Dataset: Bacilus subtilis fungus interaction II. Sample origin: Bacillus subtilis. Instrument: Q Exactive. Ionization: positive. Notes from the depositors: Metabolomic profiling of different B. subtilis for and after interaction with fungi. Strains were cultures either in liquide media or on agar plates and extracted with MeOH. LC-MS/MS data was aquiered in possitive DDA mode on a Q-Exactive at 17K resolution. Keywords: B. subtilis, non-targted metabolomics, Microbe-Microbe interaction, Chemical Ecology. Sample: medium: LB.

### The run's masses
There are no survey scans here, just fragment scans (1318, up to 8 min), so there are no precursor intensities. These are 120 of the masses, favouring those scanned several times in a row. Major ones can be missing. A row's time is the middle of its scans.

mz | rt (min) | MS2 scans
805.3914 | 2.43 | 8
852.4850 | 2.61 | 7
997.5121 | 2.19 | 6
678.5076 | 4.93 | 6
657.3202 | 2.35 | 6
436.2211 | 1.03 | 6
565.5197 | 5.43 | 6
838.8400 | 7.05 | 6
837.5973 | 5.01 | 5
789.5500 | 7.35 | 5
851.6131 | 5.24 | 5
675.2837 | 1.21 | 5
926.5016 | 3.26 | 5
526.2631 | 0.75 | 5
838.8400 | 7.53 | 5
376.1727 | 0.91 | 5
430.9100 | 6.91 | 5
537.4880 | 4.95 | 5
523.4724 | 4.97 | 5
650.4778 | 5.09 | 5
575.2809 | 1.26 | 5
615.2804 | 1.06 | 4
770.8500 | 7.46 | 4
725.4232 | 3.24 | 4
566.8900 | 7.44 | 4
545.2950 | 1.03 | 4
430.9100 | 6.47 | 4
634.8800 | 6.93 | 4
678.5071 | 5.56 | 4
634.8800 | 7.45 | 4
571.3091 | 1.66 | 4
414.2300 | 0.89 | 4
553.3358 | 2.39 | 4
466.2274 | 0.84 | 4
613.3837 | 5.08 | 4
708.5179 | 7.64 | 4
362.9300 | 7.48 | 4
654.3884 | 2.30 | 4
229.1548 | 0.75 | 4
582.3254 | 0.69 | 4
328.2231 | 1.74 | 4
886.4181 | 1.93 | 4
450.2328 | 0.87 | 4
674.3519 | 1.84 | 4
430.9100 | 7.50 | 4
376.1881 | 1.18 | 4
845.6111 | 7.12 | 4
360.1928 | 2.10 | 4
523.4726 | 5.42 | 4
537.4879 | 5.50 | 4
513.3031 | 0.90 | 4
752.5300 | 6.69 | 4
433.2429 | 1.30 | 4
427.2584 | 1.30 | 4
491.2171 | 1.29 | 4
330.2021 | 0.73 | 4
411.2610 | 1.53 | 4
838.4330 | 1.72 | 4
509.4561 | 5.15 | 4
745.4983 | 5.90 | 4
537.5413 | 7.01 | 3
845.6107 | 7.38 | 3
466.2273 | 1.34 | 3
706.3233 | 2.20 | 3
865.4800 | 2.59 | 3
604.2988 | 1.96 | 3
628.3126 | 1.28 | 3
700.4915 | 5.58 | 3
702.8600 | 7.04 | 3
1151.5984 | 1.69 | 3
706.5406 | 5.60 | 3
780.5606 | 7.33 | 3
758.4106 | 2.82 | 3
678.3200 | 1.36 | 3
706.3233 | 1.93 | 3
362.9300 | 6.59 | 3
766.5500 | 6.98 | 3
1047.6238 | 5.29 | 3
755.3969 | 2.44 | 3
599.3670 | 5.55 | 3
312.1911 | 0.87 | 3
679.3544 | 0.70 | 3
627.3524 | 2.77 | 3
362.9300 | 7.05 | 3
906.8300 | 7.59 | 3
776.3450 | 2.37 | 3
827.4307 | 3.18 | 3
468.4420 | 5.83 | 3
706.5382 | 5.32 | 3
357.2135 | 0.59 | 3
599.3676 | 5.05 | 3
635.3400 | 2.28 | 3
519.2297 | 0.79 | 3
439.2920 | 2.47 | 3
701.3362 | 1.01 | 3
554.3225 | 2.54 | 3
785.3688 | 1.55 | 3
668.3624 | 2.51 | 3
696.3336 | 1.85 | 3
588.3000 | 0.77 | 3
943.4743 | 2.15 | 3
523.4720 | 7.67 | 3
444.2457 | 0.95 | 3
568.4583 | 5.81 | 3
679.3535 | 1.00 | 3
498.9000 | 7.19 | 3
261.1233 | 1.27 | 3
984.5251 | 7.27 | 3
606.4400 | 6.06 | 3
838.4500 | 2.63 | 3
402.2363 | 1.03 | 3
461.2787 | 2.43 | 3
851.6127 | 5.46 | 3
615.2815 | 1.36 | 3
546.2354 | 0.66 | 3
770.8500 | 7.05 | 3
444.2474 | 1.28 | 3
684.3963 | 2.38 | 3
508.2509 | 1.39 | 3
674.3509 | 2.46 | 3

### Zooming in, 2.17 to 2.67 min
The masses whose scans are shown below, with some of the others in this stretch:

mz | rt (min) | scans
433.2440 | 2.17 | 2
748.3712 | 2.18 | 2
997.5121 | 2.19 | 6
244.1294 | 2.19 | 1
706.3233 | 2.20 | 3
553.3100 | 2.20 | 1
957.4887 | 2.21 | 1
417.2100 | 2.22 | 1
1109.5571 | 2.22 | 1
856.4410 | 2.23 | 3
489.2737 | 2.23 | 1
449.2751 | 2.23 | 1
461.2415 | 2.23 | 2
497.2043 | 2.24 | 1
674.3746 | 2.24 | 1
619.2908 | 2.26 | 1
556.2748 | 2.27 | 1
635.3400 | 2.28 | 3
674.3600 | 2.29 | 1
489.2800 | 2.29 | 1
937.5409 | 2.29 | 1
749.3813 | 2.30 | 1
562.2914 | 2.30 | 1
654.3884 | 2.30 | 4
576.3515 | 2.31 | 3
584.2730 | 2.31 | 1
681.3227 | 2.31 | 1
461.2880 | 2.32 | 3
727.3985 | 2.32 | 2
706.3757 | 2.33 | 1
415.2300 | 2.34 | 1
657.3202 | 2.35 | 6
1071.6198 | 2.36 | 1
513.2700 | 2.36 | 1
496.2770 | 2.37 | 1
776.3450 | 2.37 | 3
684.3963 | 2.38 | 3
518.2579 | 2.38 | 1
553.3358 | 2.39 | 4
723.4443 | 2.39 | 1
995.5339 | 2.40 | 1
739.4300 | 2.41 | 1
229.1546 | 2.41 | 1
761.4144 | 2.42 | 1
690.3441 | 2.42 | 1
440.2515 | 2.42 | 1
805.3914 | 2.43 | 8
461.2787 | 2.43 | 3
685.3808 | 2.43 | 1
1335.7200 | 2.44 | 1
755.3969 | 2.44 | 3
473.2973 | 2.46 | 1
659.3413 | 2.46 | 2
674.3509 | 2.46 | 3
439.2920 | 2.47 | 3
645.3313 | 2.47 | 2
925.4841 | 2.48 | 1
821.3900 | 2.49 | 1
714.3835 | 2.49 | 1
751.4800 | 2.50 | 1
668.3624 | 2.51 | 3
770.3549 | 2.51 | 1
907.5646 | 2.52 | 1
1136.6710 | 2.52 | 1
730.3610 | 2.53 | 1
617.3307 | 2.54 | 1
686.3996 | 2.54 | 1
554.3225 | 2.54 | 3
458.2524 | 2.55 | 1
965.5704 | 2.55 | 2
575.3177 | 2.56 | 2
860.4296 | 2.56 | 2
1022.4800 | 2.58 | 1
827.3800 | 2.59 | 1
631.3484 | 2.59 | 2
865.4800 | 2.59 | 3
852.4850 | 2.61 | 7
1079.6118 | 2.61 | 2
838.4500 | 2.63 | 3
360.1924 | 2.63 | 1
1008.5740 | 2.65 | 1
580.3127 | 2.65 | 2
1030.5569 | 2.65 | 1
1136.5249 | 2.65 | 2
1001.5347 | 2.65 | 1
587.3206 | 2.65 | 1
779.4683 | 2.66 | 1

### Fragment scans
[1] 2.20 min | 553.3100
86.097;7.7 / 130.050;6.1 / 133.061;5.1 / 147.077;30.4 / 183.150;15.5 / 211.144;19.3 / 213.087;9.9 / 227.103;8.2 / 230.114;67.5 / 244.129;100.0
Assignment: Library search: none. Formula: undetermined. Fragments with one fitting formula: 147.077 C5H11N2O3+, 130.050 C5H8NO3+, 86.097 C5H12N+.

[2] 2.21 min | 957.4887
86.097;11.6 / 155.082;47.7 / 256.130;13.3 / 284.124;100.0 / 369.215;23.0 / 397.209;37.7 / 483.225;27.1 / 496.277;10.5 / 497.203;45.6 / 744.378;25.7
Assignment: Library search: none. Formula: undetermined. Fragments with one fitting formula: 155.082 C7H11N2O2+, 86.097 C5H12N+.

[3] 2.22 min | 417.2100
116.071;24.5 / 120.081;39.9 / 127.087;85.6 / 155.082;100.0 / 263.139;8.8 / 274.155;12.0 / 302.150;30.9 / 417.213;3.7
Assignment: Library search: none. Candidate ion formulas, none certain: C16H29N6O7+ 0.13. Fragments with one fitting formula: 155.082 C7H11N2O2+, 127.087 C6H11N2O+, 120.081 C8H10N+, 116.071 C5H10NO2+. Commonly read as 120.081 (phenylalanine immonium), though other structures fit.

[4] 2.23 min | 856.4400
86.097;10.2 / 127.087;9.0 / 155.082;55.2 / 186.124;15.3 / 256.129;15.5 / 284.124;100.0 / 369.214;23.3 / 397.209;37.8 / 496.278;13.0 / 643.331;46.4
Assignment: Likely formula C37H61N9O14 ([M+H]+, ion C37H62N9O14+). Class: Carboxylic acids and derivatives.
Assigned peaks:
86.097 = C5H12N+
127.087 = C6H11N2O+
155.082 = C7H11N2O2+
186.124 = C8H16N3O2+
256.129 = C11H18N3O4+
284.124 = C12H18N3O5+
643.331 = C28H47N6O11+

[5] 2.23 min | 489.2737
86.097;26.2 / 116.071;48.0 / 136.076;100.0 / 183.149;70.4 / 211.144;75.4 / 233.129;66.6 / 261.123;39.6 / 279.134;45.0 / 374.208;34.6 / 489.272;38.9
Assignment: [M+H]+ of C25H36N4O6; a weak lead is CC(C)CC(N)C(=O)N1CCCC1C(=O)NC(Cc1ccc(O)cc1)C(=O)N1CCCC1C(=O)O or something close to it. Class: Polypeptides.
Chance of each structure for C25H36N4O6 [M+H]+:
CC(C)CC(N)C(=O)N1CCCC1C(=O)NC(Cc1ccc(O)cc1)C(=O)N1CCCC1C(=O)O 34%
CCC(C)C(N)C(=O)N1CCCC1C(=O)NC(Cc1ccc(O)cc1)C(=O)N1CCCC1C(=O)O (in silico) 6%
none of these 60%
Assigned peaks:
86.097 = C5H12N+
116.071 = C5H10NO2+
136.076 = C8H10NO+
183.149 = C10H19N2O+
211.144 = C11H19N2O2+
233.129 = C13H17N2O2+
261.123 = C14H17N2O3+
279.134 = C14H19N2O4+
374.208 = C20H28N3O4+
489.272 = precursor

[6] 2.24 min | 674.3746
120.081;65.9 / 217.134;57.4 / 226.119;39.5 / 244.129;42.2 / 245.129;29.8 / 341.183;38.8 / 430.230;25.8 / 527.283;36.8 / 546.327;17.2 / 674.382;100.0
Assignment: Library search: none. Formula: undetermined. Fragments with one fitting formula: 120.081 C8H10N+. Commonly read as 120.081 (phenylalanine immonium), though other structures fit.

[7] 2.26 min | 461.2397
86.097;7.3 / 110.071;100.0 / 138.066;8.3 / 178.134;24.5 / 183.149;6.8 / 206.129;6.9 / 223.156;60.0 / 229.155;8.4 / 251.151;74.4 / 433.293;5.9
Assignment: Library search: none. Candidate ion formulas, none certain: C23H33N4O6+ 0.47. Fragments with one fitting formula: 138.066 C6H8N3O+, 110.071 C5H8N3+, 86.097 C5H12N+. Commonly read as 110.071 (histidine immonium), though other structures fit.

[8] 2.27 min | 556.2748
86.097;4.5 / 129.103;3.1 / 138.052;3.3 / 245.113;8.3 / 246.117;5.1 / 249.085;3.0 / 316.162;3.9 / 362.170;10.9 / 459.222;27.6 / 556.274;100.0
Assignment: Best ion formula, uncertain: C26H39N5NaO7+.
Assigned peaks:
86.097 = C5H12N+
129.103 = C6H13N2O+
138.052 = C5H9NNaO2+
245.113 = C10H17N2O5+
246.117 = C6H17N5NaO4+
249.085 = C10H14N2NaO4+
316.162 = C12H22N5O5+
362.170 = C16H25N3NaO5+
459.222 = C21H32N4NaO6+ loss of C5H7NO
556.274 = precursor

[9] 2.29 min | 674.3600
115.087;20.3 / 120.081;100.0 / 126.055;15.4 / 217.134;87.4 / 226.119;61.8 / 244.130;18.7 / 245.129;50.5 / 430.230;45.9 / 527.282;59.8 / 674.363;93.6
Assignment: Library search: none. Formula: undetermined. Fragments with one fitting formula: 126.055 C6H8NO2+, 120.081 C8H10N+, 115.087 C5H11N2O+. Commonly read as 120.081 (phenylalanine immonium), though other structures fit.

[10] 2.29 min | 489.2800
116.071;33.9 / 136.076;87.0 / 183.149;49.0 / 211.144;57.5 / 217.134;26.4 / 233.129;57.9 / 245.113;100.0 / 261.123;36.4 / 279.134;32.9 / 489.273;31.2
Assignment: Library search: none. Formula: undetermined. Fragments with one fitting formula: 136.076 C8H10NO+, 116.071 C5H10NO2+. Commonly read as 136.076 (tyrosine immonium), though other structures fit.

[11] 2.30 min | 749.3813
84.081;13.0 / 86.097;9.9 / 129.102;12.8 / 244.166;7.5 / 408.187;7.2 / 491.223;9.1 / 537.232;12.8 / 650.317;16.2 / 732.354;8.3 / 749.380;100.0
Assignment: Likely formula C32H54N8O11 ([M+Na]+, ion C32H54N8NaO11+). Class: Carboxylic acids and derivatives. Another ion of the same compound would help confirm this.
Assigned peaks:
84.081 = C5H10N+
86.097 = C5H12N+
129.102 = C6H13N2O+
244.166 = C11H22N3O3+
650.317 = C29H44N7O10+
732.354 = C32H51N7NaO11+ loss of NH3
749.380 = precursor

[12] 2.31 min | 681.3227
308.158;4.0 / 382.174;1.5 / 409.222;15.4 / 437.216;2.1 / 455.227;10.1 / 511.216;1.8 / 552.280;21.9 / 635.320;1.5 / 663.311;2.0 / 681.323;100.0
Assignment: [M+Na]+ of C32H46N6O9; a weak lead is CC(NC(=O)C(N)C(C)C)C(=O)N1CCCC1C(=O)NC(Cc1ccccc1)C(=O)N1CCCC1C(=O)NC(CCC(=O)O)C(=O)O or something close to it.
Chance of each structure for C32H46N6O9 [M+Na]+:
CC(NC(=O)C(N)C(C)C)C(=O)N1CCCC1C(=O)NC(Cc1ccccc1)C(=O)N1CCCC1C(=O)NC(CCC(=O)O)C(=O)O 35%
none of these 65%
Assigned peaks:
308.158 = C13H23N3NaO4+
552.280 = C27H39N5NaO6+
663.311 = C32H44N6NaO8+ loss of H2O
681.323 = precursor

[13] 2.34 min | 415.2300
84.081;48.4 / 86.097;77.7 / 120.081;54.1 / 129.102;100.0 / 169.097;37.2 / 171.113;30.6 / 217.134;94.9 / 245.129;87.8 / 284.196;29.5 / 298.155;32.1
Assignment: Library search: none. Candidate ion formulas, none certain: C17H31N6O6+ 0.13. Fragments with one fitting formula: 171.113 C8H15N2O2+, 169.097 C8H13N2O2+, 129.102 C6H13N2O+, 120.081 C8H10N+, 86.097 C5H12N+, 84.081 C5H10N+. Commonly read as 120.081 (phenylalanine immonium), 86.097 (leucine or isoleucine immonium), 84.081 (lysine or pipecolate immonium), though other structures fit.

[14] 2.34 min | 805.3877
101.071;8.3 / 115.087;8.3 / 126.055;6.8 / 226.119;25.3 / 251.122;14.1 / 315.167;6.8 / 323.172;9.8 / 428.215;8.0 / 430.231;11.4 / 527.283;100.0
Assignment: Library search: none. Formula: undetermined. Fragments with one fitting formula: 126.055 C6H8NO2+, 115.087 C5H11N2O+, 101.071 C4H9N2O+.

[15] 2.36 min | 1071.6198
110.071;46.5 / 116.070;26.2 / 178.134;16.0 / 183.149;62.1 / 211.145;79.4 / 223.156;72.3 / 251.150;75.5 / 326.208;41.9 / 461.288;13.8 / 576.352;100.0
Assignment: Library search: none. Formula: undetermined. Fragments with one fitting formula: 116.070 C5H10NO2+, 110.071 C5H8N3+. Commonly read as 110.071 (histidine immonium), though other structures fit.

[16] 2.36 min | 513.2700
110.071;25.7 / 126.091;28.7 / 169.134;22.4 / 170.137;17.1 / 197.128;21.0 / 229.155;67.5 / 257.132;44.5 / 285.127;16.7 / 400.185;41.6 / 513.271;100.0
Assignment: Likely formula C25H38N4O6 ([M+Na]+, ion C25H38N4NaO6+). This scan alone may not settle the call.
Chance of each structure for C25H38N4O6 [M+Na]+:
tyrosyl-l-valyl-l-prolyl-l-leucine, CC(C)CC(NC(=O)C1CCCN1C(=O)C(NC(=O)C(N)Cc1ccc(O)cc1)C(C)C)C(=O)O 16%
none of these 84%
Assigned peaks:
110.071 = C5H8N3+
126.091 = C7H12NO+
169.134 = C9H17N2O+
197.128 = C10H17N2O2+
229.155 = C11H21N2O3+
257.132 = C20H17+
400.185 = C19H27N3NaO5+
513.271 = precursor

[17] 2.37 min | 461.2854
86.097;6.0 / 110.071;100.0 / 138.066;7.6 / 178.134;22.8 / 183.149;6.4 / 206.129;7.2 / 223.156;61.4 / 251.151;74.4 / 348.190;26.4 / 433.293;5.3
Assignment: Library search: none. Formula: undetermined. Fragments with one fitting formula: 138.066 C6H8N3O+, 110.071 C5H8N3+, 86.097 C5H12N+. Commonly read as 110.071 (histidine immonium), though other structures fit.

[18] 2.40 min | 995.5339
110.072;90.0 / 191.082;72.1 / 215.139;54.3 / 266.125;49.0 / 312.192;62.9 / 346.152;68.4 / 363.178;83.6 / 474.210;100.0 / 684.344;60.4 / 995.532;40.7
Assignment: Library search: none. Formula: undetermined. Fragments with one fitting formula: 110.072 C5H8N3+. Commonly read as 110.072 (histidine immonium), though other structures fit.

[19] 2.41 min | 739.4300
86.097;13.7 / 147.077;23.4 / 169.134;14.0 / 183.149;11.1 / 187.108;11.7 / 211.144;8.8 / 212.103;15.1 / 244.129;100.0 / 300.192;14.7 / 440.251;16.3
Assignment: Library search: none. Formula: undetermined. Fragments with one fitting formula: 169.134 C9H17N2O+, 147.077 C5H11N2O3+, 86.097 C5H12N+.

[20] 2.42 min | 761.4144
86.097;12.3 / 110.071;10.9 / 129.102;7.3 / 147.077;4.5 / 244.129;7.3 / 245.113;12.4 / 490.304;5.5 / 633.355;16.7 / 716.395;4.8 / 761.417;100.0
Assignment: Best ion formula, uncertain: C34H58N8NaO10+. Another ion of the same compound would help confirm this.
Assigned peaks:
86.097 = C5H12N+
110.071 = C5H8N3+
129.102 = C6H13N2O+
147.077 = C5H11N2O3+
633.355 = C24H50N8NaO10+
716.395 = C33H55N7NaO9+ loss of CH3NO
761.417 = precursor

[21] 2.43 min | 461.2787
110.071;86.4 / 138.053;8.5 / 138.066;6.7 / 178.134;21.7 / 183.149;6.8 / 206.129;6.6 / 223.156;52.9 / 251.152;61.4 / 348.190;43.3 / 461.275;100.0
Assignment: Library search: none. Formula: undetermined. Fragments with one fitting formula: 138.066 C6H8N3O+, 110.071 C5H8N3+. Commonly read as 110.071 (histidine immonium), though other structures fit.

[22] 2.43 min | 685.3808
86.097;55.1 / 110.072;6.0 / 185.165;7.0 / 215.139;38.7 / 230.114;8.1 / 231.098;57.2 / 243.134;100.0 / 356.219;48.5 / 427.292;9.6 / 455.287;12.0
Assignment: Likely formula C31H52N6O11 ([M+H]+, ion C31H53N6O11+). Class: Carboxylic acids and derivatives.
Assigned peaks:
86.097 = C5H12N+
110.072 = C5H8N3+
185.165 = C10H21N2O+
215.139 = C10H19N2O3+
230.114 = C9H16N3O4+
231.098 = C9H15N2O5+
243.134 = C11H19N2O4+
356.219 = C17H30N3O5+

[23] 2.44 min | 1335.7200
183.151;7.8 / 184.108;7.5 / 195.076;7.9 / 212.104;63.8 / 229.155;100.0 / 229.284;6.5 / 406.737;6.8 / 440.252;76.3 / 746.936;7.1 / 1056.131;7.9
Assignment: Best ion formula, uncertain: C60H99N14O20+.
Assigned peaks:
184.108 = C8H14N3O2+
195.076 = C9H11N2O3+
212.104 = C9H14N3O3+
229.155 = C11H21N2O3+

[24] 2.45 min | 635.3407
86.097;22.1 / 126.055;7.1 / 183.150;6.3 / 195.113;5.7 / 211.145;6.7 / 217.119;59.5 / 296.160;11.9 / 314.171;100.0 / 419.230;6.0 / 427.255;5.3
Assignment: Likely formula C30H46N6O9 ([M+H]+, ion C30H47N6O9+). Class: Polypeptides.
Chance of each structure for C30H46N6O9 [M+H]+:
CC(C)CC(NC(=O)C1CCCN1C(=O)C1CCC(=O)N1)C(=O)N1CCCC1C(=O)N1CCCC1C(=O)NC(C(=O)O)C(C)O (in silico) 13%
CCC(C)C(NC(=O)C1CCCN1C(=O)C1CCC(=O)N1)C(=O)N1CCCC1C(=O)N1CCCC1C(=O)NC(C(=O)O)C(C)O (in silico) 3%
none of these 84%
Assigned peaks:
86.097 = C5H12N+
126.055 = C6H8NO2+
183.150 = C10H19N2O+
195.113 = C10H15N2O2+
211.145 = C11H19N2O2+
217.119 = C9H17N2O4+
296.160 = C14H22N3O4+
314.171 = C14H24N3O5+
419.230 = C21H31N4O5+
427.255 = C20H35N4O6+

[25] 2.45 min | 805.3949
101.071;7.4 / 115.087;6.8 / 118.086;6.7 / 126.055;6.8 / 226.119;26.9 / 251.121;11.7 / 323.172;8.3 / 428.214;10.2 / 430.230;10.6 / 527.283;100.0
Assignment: Likely formula C37H56N8O10S ([M+H]+, ion C37H57N8O10S+).
Chance of each structure for C37H56N8O10S [M+H]+:
CSCCC(N)C(=O)NC(Cc1ccccc1)C(=O)N1CCCC1C(=O)N1CCCC1C(=O)NC(CCC(N)=O)C(=O)NC(CO)C(=O)NC(C(=O)O)C(C)C (in silico) 19%
none of these 81%
Assigned peaks:
101.071 = C4H9N2O+
115.087 = C5H11N2O+
118.086 = C5H12NO2+
126.055 = C6H8NO2+
226.119 = C10H16N3O3+
428.214 = C18H30N5O7+

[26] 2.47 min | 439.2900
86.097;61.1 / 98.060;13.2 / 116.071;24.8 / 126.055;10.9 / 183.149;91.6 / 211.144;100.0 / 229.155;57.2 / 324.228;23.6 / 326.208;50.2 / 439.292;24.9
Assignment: Likely formula C22H38N4O5 ([M+H]+, ion C22H39N4O5+). Class: Polypeptides.
Chance of each structure for C22H38N4O5 [M+H]+:
CC(C)CC(N)C(=O)N1CCCC1C(=O)NC(CC(C)C)C(=O)N1CCCC1C(=O)O (in silico) 7%
CCC(C)C(N)C(=O)N1CCCC1C(=O)NC(CC(C)C)C(=O)N1CCCC1C(=O)O (in silico) 4%
CCC(C)C(NC(=O)C1CCCN1C(=O)C(N)CC(C)C)C(=O)N1CCCC1C(=O)O (in silico) 3%
none of these 86%
Assigned peaks:
86.097 = C5H12N+
98.060 = C5H8NO+
116.071 = C5H10NO2+
126.055 = C6H8NO2+
183.149 = C10H19N2O+
211.144 = C11H19N2O2+
229.155 = C11H21N2O3+
324.228 = C17H30N3O3+
326.208 = C16H28N3O4+
439.292 = precursor

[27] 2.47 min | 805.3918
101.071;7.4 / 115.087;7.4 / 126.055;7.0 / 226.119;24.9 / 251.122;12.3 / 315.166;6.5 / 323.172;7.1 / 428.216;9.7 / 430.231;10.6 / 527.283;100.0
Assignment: Likely formula C37H56N8O10S ([M+H]+, ion C37H57N8O10S+).
Chance of each structure for C37H56N8O10S [M+H]+:
CSCCC(N)C(=O)NC(Cc1ccccc1)C(=O)N1CCCC1C(=O)N1CCCC1C(=O)NC(CCC(N)=O)C(=O)NC(CO)C(=O)NC(C(=O)O)C(C)C (in silico) 19%
none of these 81%
Assigned peaks:
101.071 = C4H9N2O+
115.087 = C5H11N2O+
126.055 = C6H8NO2+
226.119 = C10H16N3O3+

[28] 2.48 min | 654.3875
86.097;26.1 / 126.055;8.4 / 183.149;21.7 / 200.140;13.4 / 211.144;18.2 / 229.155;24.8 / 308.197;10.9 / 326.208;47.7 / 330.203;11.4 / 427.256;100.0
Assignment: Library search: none. Formula: undetermined. Fragments with one fitting formula: 126.055 C6H8NO2+, 86.097 C5H12N+. Commonly read as 86.097 (leucine or isoleucine immonium), though other structures fit.

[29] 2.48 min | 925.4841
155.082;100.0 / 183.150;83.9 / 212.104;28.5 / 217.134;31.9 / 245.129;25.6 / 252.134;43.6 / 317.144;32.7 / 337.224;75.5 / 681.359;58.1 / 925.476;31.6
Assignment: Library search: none. Formula: undetermined. Fragments with one fitting formula: 155.082 C7H11N2O2+.

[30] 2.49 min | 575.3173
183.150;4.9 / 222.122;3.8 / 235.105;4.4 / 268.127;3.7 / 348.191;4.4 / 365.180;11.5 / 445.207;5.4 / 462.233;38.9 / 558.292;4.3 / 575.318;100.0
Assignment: [M+Na]+ of C26H44N6O7; a weak lead is CCC(C)C(NC(=O)C(N)CC(N)=O)C(=O)N1CCCC1C(=O)N1CCCC1C(=O)NC(CC(C)C)C(=O)O or something close to it. Class: Polypeptides.
Chance of each structure for C26H44N6O7 [M+Na]+:
CCC(C)C(NC(=O)C(N)CC(N)=O)C(=O)N1CCCC1C(=O)N1CCCC1C(=O)NC(CC(C)C)C(=O)O 43%
CCC(C)C(NC(=O)C1CCCN1C(=O)C1CCCN1C(=O)C(NC(=O)C(N)CC(N)=O)C(C)CC)C(=O)O (in silico) 3%
none of these 54%
Assigned peaks:
183.150 = C10H19N2O+
222.122 = C9H17N3NaO2+
235.105 = C10H16N2NaO3+
268.127 = C10H19N3NaO4+
348.191 = C16H27N3NaO4+
365.180 = C15H26N4NaO5+
445.207 = C20H30N4NaO6+
462.233 = C20H33N5NaO6+
558.292 = C26H41N5NaO7+ loss of NH3
575.318 = precursor

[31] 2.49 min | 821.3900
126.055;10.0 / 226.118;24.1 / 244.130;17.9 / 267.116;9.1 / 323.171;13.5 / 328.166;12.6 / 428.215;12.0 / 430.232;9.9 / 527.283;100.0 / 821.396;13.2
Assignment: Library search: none. Formula: undetermined. Fragments with one fitting formula: 126.055 C6H8NO2+.

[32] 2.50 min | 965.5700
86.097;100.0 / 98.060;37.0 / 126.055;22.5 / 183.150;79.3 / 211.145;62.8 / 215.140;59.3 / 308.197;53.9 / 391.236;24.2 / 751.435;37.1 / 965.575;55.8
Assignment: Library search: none. Formula: undetermined. Fragments with one fitting formula: 126.055 C6H8NO2+, 98.060 C5H8NO+, 86.097 C5H12N+. Commonly read as 86.097 (leucine or isoleucine immonium), though other structures fit.

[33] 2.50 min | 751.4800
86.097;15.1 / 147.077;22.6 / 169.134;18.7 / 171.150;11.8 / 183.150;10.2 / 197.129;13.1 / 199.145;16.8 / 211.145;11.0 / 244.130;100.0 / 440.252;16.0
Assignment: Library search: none. Formula: undetermined. Fragments with one fitting formula: 171.150 C9H19N2O+, 169.134 C9H17N2O+, 147.077 C5H11N2O3+, 86.097 C5H12N+. Commonly read as 86.097 (leucine or isoleucine immonium), though other structures fit.

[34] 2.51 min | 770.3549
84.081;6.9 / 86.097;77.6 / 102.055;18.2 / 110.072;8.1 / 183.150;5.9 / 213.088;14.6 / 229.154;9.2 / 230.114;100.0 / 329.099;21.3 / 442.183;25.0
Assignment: Best ion formula, uncertain: C33H52N7O14+. This scan alone may not settle the call.
Assigned peaks:
84.081 = C5H10N+
86.097 = C5H12N+
102.055 = C4H8NO2+
110.072 = C5H8N3+
183.150 = C10H19N2O+
213.088 = C10H9N6+
229.154 = C11H21N2O3+
230.114 = C9H16N3O4+

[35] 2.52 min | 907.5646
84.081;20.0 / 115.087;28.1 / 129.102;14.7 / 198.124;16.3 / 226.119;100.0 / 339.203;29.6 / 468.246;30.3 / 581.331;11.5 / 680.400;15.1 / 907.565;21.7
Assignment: Likely formula C43H74N10O11 ([M+H]+, ion C43H75N10O11+). Class: Carboxylic acids and derivatives.
Assigned peaks:
84.081 = C5H10N+
115.087 = C5H11N2O+
129.102 = C6H13N2O+
198.124 = C9H16N3O2+
226.119 = C10H16N3O3+
907.565 = precursor

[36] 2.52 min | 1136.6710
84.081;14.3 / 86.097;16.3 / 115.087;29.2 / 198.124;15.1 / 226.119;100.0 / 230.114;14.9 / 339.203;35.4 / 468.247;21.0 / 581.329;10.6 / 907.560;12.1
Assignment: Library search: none. Formula: undetermined. Fragments with one fitting formula: 115.087 C5H11N2O+, 86.097 C5H12N+, 84.081 C5H10N+. Commonly read as 86.097 (leucine or isoleucine immonium), though other structures fit.

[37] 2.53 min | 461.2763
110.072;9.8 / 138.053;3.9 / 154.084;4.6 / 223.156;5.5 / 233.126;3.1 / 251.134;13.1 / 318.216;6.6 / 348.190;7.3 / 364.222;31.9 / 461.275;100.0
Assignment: Likely formula C22H38N4O5 ([M+Na]+, ion C22H38N4NaO5+). Class: Polypeptides.
Chance of each structure for C22H38N4O5 [M+Na]+:
CC(C)CC(N)C(=O)N1CCCC1C(=O)NC(CC(C)C)C(=O)N1CCCC1C(=O)O (in silico) 7%
CCC(C)C(NC(=O)C1CCCN1C(=O)C(N)CC(C)C)C(=O)N1CCCC1C(=O)O (in silico) 5%
CCC(C)C(N)C(=O)N1CCCC1C(=O)NC(CC(C)C)C(=O)N1CCCC1C(=O)O (in silico) 3%
none of these 85%
Assigned peaks:
110.072 = C5H8N3+
138.053 = C5H9NNaO2+
154.084 = C6H13NNaO2+
223.156 = C11H19N4O+
233.126 = C11H18N2NaO2+
318.216 = C16H29N3NaO2+
348.190 = C16H27N3NaO4+
364.222 = C17H31N3NaO4+ loss of C5H7NO
461.275 = precursor

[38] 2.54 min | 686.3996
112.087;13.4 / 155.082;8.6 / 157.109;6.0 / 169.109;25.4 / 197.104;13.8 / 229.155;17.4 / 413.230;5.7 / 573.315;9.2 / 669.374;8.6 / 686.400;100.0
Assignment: [M+H]+ of C33H51N9O7; a weak lead is CCC(C)C(NC(=O)C1CCCN1C(=O)C(Cc1ccccc1)NC(=O)C1CCCN1C(=O)CNC(=O)C(N)CCCNC(=N)N)C(=O)O or something close to it. Class: Polypeptides.
Assigned peaks:
112.087 = C5H10N3+
155.082 = C7H11N2O2+
157.109 = C6H13N4O+
169.109 = C7H13N4O+
197.104 = C8H13N4O2+
229.155 = C11H21N2O3+
413.230 = C21H29N6O3+
573.315 = C27H41N8O6+
669.374 = C33H49N8O7+ loss of NH3
686.400 = precursor

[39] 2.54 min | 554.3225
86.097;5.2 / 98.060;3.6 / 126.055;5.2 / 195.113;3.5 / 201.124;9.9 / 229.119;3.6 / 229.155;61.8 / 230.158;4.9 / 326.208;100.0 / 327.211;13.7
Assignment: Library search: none. Candidate ion formulas, none certain: C31H44N3O6+ 0.35. Fragments with one fitting formula: 126.055 C6H8NO2+, 86.097 C5H12N+.

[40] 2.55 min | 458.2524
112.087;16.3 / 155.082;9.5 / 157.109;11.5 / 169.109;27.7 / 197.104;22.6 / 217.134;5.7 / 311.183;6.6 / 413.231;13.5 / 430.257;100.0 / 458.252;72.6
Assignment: Best ion formula, uncertain: C22H32N7O4+. Class: Carboxylic acids and derivatives.
Chance of each structure for C22H31N7O4 [M+H]+:
N=C(N)NCCCC1NC(=O)CNC(=O)C2CCCN2C(=O)C(Cc2ccccc2)NC1=O (in silico) 8%
N=C(N)NCCCC1NC(=O)C(Cc2ccccc2)NC(=O)C2CCCN2C(=O)CNC1=O (in silico) 4%
none of these 88%
Assigned peaks:
112.087 = C5H10N3+
155.082 = C7H11N2O2+
157.109 = C6H13N4O+
169.109 = C7H13N4O+
197.104 = C8H13N4O2+
217.134 = C13H17N2O+
311.183 = C13H23N6O3+
413.231 = C21H29N6O3+ loss of CH3NO
430.257 = C21H32N7O3+ loss of CO
458.252 = precursor

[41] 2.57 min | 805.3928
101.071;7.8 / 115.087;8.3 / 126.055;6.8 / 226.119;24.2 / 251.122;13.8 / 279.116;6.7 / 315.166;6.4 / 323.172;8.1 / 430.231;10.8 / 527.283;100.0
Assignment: Likely formula C37H56N8O10S ([M+H]+, ion C37H57N8O10S+).
Chance of each structure for C37H56N8O10S [M+H]+:
CSCCC(N)C(=O)NC(Cc1ccccc1)C(=O)N1CCCC1C(=O)N1CCCC1C(=O)NC(CCC(N)=O)C(=O)NC(CO)C(=O)NC(C(=O)O)C(C)C (in silico) 19%
none of these 81%
Assigned peaks:
101.071 = C4H9N2O+
115.087 = C5H11N2O+
126.055 = C6H8NO2+
226.119 = C10H16N3O3+
323.172 = C15H23N4O4+

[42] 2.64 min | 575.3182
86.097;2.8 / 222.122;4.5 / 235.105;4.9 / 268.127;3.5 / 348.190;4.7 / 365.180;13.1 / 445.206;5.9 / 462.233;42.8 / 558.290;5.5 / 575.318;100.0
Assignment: Likely formula C26H44N6O7 ([M+Na]+, ion C26H44N6NaO7+). Class: Polypeptides.
Chance of each structure for C26H44N6O7 [M+Na]+:
CCC(C)C(NC(=O)C(N)CC(N)=O)C(=O)N1CCCC1C(=O)N1CCCC1C(=O)NC(CC(C)C)C(=O)O 43%
CCC(C)C(NC(=O)C1CCCN1C(=O)C1CCCN1C(=O)C(NC(=O)C(N)CC(N)=O)C(C)CC)C(=O)O (in silico) 3%
none of these 54%
Assigned peaks:
86.097 = C5H12N+
222.122 = C9H17N3NaO2+
268.127 = C10H19N3NaO4+
348.190 = C16H27N3NaO4+
365.180 = C15H26N4NaO5+
445.206 = C20H30N4NaO6+
462.233 = C20H33N5NaO6+
558.290 = C26H41N5NaO7+ loss of NH3
575.318 = precursor

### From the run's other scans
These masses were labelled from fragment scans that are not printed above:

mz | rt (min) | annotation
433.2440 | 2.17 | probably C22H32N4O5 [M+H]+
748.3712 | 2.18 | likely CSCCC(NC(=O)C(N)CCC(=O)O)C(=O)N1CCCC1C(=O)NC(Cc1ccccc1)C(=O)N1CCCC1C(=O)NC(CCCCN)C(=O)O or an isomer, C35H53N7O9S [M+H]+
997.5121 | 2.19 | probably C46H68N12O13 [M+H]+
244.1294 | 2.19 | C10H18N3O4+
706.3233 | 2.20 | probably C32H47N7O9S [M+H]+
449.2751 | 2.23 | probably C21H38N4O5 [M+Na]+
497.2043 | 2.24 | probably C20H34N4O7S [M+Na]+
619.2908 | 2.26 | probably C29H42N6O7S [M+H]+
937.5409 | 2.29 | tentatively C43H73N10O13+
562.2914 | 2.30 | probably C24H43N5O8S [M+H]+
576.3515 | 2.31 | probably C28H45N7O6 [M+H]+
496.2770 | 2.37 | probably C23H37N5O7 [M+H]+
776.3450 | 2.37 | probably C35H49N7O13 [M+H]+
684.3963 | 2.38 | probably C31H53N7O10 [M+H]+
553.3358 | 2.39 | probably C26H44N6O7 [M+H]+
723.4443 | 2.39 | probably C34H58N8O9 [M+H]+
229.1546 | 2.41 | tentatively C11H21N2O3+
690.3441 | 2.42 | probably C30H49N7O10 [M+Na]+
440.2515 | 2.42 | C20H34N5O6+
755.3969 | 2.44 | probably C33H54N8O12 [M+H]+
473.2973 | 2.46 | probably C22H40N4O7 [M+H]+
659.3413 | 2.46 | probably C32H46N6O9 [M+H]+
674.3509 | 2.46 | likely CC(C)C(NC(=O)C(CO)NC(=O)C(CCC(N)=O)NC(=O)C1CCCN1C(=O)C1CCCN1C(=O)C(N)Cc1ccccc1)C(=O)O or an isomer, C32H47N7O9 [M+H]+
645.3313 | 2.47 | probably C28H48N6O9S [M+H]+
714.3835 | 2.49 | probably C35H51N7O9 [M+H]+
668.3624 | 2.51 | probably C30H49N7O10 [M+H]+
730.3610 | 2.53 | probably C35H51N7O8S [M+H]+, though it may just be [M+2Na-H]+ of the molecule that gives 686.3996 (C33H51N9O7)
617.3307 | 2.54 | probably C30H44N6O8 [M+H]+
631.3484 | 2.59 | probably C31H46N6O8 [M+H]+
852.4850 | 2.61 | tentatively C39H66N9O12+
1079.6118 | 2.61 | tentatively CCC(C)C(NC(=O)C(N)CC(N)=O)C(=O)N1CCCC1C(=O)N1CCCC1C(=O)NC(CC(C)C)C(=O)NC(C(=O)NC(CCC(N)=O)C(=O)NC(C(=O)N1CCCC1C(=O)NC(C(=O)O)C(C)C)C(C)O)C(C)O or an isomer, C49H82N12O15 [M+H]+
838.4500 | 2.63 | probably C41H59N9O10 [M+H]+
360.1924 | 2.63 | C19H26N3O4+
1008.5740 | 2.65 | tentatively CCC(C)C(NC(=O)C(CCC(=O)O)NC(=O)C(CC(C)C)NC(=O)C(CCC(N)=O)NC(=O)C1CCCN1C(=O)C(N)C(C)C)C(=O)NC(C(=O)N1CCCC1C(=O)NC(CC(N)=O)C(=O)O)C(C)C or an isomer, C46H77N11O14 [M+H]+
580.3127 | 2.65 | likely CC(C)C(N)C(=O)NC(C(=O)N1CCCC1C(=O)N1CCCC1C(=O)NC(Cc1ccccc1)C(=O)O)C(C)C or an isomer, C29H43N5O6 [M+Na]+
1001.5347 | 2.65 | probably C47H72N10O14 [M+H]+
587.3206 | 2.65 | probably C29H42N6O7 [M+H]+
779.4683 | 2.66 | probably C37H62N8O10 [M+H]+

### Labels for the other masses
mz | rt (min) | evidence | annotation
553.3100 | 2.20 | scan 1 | unknown
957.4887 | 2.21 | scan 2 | unknown
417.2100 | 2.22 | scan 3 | unknown
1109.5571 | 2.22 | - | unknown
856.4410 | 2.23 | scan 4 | probably C37H61N9O14 [M+H]+
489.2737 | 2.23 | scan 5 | tentatively CC(C)CC(N)C(=O)N1CCCC1C(=O)NC(Cc1ccc(O)cc1)C(=O)N1CCCC1C(=O)O or an isomer, C25H36N4O6 [M+H]+
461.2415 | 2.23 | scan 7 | unknown
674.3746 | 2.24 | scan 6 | unknown
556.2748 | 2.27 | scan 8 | tentatively C26H39N5NaO7+
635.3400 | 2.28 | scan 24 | probably C30H46N6O9 [M+H]+
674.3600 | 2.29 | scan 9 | unknown
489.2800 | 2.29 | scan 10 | unknown
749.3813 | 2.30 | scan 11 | probably C32H54N8O11 [M+Na]+
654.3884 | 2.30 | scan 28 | unknown
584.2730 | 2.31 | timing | probably [M+Na]+ of the molecule that gives 562.2914 (C24H43N5O8S)
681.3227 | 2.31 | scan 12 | tentatively CC(NC(=O)C(N)C(C)C)C(=O)N1CCCC1C(=O)NC(Cc1ccccc1)C(=O)N1CCCC1C(=O)NC(CCC(=O)O)C(=O)O or an isomer, C32H46N6O9 [M+Na]+
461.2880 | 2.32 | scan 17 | unknown
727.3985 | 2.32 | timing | probably [M+H]+ of the molecule that gives 749.3813 (C32H54N8O11)
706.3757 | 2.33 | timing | probably [M+Na]+ of the molecule that gives 684.3963 (C31H53N7O10)
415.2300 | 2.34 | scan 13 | unknown
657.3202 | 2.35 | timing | probably [M+Na]+ of the molecule that gives 635.3400 (C30H46N6O9)
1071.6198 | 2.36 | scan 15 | unknown
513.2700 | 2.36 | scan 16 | probably C25H38N4O6 [M+Na]+
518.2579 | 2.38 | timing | probably [M+Na]+ of the molecule that gives 496.2770 (C23H37N5O7)
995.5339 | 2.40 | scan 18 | unknown
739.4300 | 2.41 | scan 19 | unknown
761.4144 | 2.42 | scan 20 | tentatively C34H58N8NaO10+
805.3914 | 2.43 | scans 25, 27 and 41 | probably C37H56N8O10S [M+H]+
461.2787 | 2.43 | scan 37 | probably C22H38N4O5 [M+Na]+
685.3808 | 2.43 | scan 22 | probably C31H52N6O11 [M+H]+
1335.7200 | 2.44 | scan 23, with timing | probably [2M+H]+ of the molecule that gives 668.3624 (C30H49N7O10)
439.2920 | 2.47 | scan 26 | probably C22H38N4O5 [M+H]+
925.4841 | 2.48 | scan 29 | unknown
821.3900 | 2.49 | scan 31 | unknown
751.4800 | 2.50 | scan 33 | unknown
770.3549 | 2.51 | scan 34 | tentatively C33H52N7O14+
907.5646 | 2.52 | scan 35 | probably C43H74N10O11 [M+H]+
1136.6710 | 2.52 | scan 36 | unknown
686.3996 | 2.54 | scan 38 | tentatively CCC(C)C(NC(=O)C1CCCN1C(=O)C(Cc1ccccc1)NC(=O)C1CCCN1C(=O)CNC(=O)C(N)CCCNC(=N)N)C(=O)O or an isomer, C33H51N9O7 [M+H]+
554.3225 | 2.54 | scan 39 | unknown
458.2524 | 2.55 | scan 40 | tentatively C22H32N7O4+
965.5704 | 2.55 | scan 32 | unknown
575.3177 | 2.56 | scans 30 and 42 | tentatively CCC(C)C(NC(=O)C(N)CC(N)=O)C(=O)N1CCCC1C(=O)N1CCCC1C(=O)NC(CC(C)C)C(=O)O or an isomer, C26H44N6O7 [M+Na]+
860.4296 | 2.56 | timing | probably [M+Na]+ of the molecule that gives 838.4500 (C41H59N9O10)
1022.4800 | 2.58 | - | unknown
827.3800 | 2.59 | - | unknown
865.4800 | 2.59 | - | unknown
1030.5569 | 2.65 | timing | probably [M+Na]+ of the molecule that gives 1008.5740 (C46H77N11O14)
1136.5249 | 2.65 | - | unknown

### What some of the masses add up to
- At 2.28 min, 2 masses probably come from one molecule, C30H46N6O9: 635.3400 [M+H]+ and 657.3202 [M+Na]+.
- At 2.30 min, 2 masses probably come from one molecule, C32H54N8O11: 749.3813 [M+Na]+ and 727.3985 [M+H]+.
- At 2.30 min, 2 masses probably come from one molecule, C24H43N5O8S: 562.2914 [M+H]+ and 584.2730 [M+Na]+.
- At 2.37 min, 2 masses probably come from one molecule, C23H37N5O7: 496.2770 [M+H]+ and 518.2579 [M+Na]+.
- At 2.38 min, 2 masses probably come from one molecule, C31H53N7O10: 684.3963 [M+H]+ and 706.3757 [M+Na]+.
- At 2.51 min, 2 masses probably come from one molecule, C30H49N7O10: 668.3624 [M+H]+ and 1335.7200 [2M+H]+.
- At 2.63 min, 2 masses probably come from one molecule, C41H59N9O10: 838.4500 [M+H]+ and 860.4296 [M+Na]+.
- At 2.65 min, 2 masses probably come from one molecule, tentatively CCC(C)C(NC(=O)C(CCC(=O)O)NC(=O)C(CC(C)C)NC(=O)C(CCC(N)=O)NC(=O)C1CCCN1C(=O)C(N)C(C)C)C(=O)NC(C(=O)N1CCCC1C(=O)NC(CC(N)=O)C(=O)O)C(C)C or an isomer (C46H77N11O14): 1008.5740 [M+H]+ and 1030.5569 [M+Na]+.